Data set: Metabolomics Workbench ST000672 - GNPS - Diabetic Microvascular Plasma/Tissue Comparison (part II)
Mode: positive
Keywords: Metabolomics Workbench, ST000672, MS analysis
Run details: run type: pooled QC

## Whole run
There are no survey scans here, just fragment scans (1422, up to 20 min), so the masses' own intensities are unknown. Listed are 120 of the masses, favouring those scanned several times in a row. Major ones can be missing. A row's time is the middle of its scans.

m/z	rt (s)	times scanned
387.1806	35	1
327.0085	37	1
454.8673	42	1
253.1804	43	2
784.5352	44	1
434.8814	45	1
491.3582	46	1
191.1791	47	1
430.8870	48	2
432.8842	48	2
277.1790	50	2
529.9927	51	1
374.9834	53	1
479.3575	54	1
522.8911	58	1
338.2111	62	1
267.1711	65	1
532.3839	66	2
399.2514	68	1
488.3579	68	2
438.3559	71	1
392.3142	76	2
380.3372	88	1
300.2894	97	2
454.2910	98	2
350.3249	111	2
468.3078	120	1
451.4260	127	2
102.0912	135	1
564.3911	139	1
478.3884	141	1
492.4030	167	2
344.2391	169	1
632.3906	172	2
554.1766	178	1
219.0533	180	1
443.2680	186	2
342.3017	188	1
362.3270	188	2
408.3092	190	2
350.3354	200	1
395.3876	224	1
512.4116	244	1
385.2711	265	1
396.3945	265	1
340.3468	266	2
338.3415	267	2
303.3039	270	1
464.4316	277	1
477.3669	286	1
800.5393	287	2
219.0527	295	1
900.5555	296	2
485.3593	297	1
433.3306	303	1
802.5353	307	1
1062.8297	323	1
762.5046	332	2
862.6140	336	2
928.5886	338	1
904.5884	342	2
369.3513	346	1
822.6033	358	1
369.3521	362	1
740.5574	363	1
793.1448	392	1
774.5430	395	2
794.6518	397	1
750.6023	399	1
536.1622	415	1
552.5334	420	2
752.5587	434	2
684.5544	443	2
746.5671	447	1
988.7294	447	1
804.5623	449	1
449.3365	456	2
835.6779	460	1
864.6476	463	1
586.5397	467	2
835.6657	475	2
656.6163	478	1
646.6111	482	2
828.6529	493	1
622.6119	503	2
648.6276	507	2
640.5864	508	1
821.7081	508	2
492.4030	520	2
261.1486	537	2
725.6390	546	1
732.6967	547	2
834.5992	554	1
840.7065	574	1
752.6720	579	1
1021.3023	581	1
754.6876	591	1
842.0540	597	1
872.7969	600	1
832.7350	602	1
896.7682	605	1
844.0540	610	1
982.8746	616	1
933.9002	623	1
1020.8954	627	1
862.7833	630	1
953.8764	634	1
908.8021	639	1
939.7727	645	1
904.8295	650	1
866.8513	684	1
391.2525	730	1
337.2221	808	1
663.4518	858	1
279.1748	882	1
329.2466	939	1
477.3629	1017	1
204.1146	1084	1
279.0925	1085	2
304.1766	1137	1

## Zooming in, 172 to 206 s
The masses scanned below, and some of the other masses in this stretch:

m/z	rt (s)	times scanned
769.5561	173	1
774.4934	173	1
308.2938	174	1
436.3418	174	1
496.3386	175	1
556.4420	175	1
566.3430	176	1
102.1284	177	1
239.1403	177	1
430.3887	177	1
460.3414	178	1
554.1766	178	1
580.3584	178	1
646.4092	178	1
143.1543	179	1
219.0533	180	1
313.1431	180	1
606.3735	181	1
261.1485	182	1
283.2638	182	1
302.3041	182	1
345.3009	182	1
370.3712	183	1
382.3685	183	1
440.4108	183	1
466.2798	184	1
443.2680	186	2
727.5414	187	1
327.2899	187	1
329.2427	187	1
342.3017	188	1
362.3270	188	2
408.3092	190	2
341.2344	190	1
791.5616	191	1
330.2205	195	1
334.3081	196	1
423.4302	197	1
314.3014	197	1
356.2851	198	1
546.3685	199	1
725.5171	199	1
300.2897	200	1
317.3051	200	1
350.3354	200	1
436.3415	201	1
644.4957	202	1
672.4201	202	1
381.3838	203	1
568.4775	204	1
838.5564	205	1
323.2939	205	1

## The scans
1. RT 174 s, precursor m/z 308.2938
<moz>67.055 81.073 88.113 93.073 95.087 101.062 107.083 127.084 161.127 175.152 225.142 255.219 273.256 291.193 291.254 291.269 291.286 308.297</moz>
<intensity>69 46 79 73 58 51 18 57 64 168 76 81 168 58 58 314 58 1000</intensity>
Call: Ion formula probably C20H38NO+.

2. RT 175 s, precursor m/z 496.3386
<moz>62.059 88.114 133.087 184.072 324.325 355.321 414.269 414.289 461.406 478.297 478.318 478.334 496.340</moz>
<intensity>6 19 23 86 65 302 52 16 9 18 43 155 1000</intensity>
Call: Composition C24H51NO7P+; not identified further. This scan alone may not settle the call.
Fragment ions:
- 324.325 C21H42NO+
- 355.321 C22H43O3+
- 496.340 C24H51NO7P+ (precursor)

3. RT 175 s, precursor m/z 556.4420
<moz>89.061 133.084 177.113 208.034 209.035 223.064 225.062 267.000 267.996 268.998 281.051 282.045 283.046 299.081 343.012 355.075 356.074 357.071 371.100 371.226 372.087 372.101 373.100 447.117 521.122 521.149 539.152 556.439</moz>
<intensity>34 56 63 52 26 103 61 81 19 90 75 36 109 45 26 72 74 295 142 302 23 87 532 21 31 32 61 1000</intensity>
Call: Ion C28H62NO9+, likely [M+NH4]+ of C28H58O9; structure open.

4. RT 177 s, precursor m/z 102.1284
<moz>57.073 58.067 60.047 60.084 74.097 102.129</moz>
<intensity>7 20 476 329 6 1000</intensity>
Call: Ion formula probably C6H16N+.

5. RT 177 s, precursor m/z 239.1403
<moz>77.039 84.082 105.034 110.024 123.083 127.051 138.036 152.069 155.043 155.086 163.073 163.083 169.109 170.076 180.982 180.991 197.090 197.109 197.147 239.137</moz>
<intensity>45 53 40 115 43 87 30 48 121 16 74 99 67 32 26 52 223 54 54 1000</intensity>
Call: By mass alone: 110.024 C5H4NO2+, 84.082 C5H10N+, 77.039 C6H5+. Possible markers: 84.082 (lysine or pipecolate immonium).

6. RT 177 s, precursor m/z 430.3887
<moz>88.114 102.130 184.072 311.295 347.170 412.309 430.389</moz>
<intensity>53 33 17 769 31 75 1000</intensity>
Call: Ion formula probably C25H52NO4+. This scan alone may not settle the call.
Fragment ions:
- 311.295 C20H39O2+
- 430.389 C25H52NO4+ (precursor)

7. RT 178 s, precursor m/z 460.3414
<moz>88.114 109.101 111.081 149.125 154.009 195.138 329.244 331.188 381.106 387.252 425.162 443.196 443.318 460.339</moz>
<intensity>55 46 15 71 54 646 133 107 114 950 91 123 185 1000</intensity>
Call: Composition C28H46NO4+; not identified further.
Fragment ions:
- 109.101 C8H13+
- 195.138 C12H19O2+
- 331.188 C20H27O4+
- 387.252 C24H35O4+ (loss of C4H11N)
- 443.318 C28H43O4+ (loss of NH3)
- 460.339 C28H46NO4+ (precursor)

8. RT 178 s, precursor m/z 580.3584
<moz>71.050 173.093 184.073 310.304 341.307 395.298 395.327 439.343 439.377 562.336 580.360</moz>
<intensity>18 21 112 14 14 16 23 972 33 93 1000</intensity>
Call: Composition C28H55NO9P+; not identified further.
Fragment ions:
- 184.073 C5H15NO4P+
- 439.343 C26H47O5+
- 580.360 C28H55NO9P+ (precursor)

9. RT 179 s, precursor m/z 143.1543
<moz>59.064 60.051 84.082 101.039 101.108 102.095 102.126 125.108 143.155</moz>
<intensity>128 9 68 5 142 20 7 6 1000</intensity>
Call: Ion C8H19N2+, likely [M+H]+ of C8H18N2; structure open.
Fragment ions:
- 84.082 C5H10N+ (loss of C3H9N)
- 101.108 C5H13N2+ (loss of C3H6)
- 143.155 C8H19N2+ (precursor)
Ranked candidates for C8H18N2 [M+H]+:
- N,N'-di(propan-2-yl)ethene-1,2-diamine, CC(C)NC=CNC(C)C (0.06)
- N,N'-di(propan-2-yl)ethanimidamide, CC(=NC(C)C)NC(C)C (0.06)
- not listed (0.88)

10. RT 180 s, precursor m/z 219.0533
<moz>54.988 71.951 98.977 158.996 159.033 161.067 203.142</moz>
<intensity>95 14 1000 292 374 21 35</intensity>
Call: Reads as metal adduct ion.

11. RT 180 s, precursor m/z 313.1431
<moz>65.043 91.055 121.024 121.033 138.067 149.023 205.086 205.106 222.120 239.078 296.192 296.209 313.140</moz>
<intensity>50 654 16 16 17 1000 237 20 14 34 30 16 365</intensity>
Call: Likely Benzyl butyl phthalate, CCCCOC(=O)c1ccccc1C(=O)OCc1ccccc1 or a close isomer (C19H20O4, [M+H]+). This scan alone may not settle the call.
Fragment ions:
- 149.023 C8H5O3+
- 205.086 C12H13O3+

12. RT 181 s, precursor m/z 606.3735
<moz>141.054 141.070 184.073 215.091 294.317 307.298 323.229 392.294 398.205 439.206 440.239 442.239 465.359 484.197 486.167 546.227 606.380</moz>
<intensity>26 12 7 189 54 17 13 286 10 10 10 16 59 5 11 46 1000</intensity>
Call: Tentative formulas, best first: C28H58NNaO9P+ 0.21.

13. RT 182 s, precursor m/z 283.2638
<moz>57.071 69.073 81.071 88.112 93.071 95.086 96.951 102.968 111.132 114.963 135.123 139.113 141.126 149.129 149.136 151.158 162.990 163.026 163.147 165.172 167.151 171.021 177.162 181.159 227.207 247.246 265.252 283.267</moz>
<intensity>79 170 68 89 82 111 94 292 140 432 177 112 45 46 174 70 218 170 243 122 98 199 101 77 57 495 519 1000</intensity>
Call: By mass alone: 139.113 C9H15O+, 95.086 C7H11+, 81.071 C6H9+.

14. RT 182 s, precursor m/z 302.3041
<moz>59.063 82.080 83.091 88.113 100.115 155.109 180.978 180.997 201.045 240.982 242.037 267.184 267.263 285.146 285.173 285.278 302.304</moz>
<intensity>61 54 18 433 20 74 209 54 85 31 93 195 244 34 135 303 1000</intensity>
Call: Composition C18H40NO2+; not identified further.

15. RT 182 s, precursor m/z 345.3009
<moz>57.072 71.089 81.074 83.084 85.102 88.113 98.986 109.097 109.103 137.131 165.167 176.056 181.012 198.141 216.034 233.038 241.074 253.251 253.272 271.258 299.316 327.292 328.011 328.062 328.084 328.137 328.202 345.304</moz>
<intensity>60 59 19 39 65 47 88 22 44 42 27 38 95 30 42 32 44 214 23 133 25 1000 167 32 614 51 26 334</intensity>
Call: Ion formula probably C20H41O4+. This scan alone may not settle the call.

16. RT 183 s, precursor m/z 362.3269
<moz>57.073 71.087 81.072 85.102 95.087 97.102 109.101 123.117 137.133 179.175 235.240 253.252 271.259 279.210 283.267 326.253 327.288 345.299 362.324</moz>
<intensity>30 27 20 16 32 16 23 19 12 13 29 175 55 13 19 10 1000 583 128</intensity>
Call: Likely the lipid MG 17:0 (C20H40O4, [M+NH4]+).
Fragment ions:
- 253.252 C17H33O+
- 327.288 C20H39O3+ (loss of H2O + NH3)
- 345.299 C20H41O4+ (loss of NH3)
- 362.324 C20H44NO4+ (precursor)

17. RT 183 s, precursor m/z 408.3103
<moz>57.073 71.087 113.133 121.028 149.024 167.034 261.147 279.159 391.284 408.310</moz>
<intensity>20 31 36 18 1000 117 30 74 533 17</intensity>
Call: Ion C24H42NO4+, likely [M+NH4]+ of C24H38O4; structure open.
Fragment ions:
- 149.024 C8H5O3+
- 167.034 C8H7O4+
- 279.159 C16H23O4+
- 391.284 C24H39O4+ (loss of NH3)
- 408.310 C24H42NO4+ (precursor)

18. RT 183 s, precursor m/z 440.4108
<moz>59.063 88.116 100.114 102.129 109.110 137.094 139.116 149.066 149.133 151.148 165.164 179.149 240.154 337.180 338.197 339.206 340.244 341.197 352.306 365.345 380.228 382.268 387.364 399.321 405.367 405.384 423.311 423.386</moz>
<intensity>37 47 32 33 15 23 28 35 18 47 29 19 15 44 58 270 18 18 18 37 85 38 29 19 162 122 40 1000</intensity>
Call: Ion formula probably C27H54NO3+.
Fragment ions:
- 151.148 C11H19+
- 423.386 C27H51O3+ (loss of NH3)

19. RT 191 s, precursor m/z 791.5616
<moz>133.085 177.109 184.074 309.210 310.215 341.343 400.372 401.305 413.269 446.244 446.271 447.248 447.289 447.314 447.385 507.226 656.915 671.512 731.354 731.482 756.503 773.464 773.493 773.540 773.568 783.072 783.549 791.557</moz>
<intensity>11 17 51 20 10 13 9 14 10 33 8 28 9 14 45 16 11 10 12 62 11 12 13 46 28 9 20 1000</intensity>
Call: No confident match or formula.

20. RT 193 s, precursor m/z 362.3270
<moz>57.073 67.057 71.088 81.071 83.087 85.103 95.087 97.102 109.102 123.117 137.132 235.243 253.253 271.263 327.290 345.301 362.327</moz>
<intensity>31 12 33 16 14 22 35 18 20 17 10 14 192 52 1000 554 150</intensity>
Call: Likely the lipid MG 17:0 (C20H40O4, [M+NH4]+).
Fragment ions:
- 253.253 C17H33O+
- 271.263 C17H35O2+ (loss of C3H9NO2)
- 327.290 C20H39O3+ (loss of H2O + NH3)
- 345.301 C20H41O4+ (loss of NH3)
- 362.327 C20H44NO4+ (precursor)

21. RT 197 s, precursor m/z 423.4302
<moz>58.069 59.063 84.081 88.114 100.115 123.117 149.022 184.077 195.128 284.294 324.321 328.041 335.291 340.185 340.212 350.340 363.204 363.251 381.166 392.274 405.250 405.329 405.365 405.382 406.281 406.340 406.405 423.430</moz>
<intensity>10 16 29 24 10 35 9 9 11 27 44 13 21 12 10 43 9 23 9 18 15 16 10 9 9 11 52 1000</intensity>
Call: Ion formula probably C27H55N2O+.

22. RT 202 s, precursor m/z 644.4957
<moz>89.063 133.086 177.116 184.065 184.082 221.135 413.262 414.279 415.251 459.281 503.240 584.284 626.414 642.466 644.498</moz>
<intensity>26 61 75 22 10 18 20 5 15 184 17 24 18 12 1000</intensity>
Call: Ion formula probably C32H70NO11+.
Fragment ions:
- 133.086 C6H13O3+
- 177.116 C11H15NO+•
- 184.082 C5H14NO6+
- 459.281 C20H43O11+
- 644.498 C32H70NO11+ (precursor)

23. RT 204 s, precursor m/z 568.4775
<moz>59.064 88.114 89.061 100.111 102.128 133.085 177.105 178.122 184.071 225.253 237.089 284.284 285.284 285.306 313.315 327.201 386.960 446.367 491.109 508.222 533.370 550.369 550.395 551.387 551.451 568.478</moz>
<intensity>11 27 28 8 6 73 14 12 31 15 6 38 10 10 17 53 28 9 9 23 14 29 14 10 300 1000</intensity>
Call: Ion formula probably C30H66NO8+. This spectrum alone may not be enough to confirm it.
Fragment ions:
- 327.201 C14H31O8+
- 551.451 C30H63O8+ (loss of NH3)
- 568.478 C30H66NO8+ (precursor)
Ranked candidates for C30H62O8 [M+NH4]+:
- CCCCCCCCCCCCOCCOCCOCCOCCOCCOCCOCCOCCCC (0.32)
- not listed (0.68)

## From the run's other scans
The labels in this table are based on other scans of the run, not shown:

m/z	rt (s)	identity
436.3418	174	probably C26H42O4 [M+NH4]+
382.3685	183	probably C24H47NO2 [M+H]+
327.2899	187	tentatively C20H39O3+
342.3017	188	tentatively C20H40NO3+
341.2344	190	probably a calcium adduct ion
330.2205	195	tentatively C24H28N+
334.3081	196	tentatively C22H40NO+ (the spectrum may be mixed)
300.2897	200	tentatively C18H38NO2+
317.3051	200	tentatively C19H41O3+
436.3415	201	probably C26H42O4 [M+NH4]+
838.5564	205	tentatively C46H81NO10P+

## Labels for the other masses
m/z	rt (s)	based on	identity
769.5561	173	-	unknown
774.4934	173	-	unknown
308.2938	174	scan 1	tentatively C20H38NO+
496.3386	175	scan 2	probably C24H51NO7P+
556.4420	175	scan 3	probably C28H58O9 [M+NH4]+
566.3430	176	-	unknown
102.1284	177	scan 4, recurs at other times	tentatively C6H16N+ (perhaps background, or a peak's tail)
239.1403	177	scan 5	unknown
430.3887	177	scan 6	tentatively C25H52NO4+
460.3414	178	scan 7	C28H46NO4+
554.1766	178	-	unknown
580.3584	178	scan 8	C28H55NO9P+
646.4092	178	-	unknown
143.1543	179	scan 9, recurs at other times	probably C8H18N2 [M+H]+ (perhaps background, or a peak's tail)
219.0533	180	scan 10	probably a metal adduct ion
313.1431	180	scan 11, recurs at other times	likely Benzyl butyl phthalate or an isomer, C19H20O4 [M+H]+, usually a lab contaminant (perhaps background, or a peak's tail)
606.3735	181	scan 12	unknown
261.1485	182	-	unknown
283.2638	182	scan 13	unknown
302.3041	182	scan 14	probably C18H40NO2+
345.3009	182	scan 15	tentatively C20H41O4+
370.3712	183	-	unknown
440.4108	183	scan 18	tentatively C27H54NO3+
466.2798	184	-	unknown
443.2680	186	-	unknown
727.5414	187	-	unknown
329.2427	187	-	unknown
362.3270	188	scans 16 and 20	likely MG 17:0, C20H40O4 [M+NH4]+
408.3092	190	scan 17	probably C24H38O4 [M+NH4]+
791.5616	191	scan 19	unknown
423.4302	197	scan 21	tentatively C27H55N2O+
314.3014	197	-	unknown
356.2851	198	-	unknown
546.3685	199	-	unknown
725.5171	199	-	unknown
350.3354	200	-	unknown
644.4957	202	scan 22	tentatively C32H70NO11+
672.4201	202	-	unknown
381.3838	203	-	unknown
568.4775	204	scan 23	tentatively C30H66NO8+
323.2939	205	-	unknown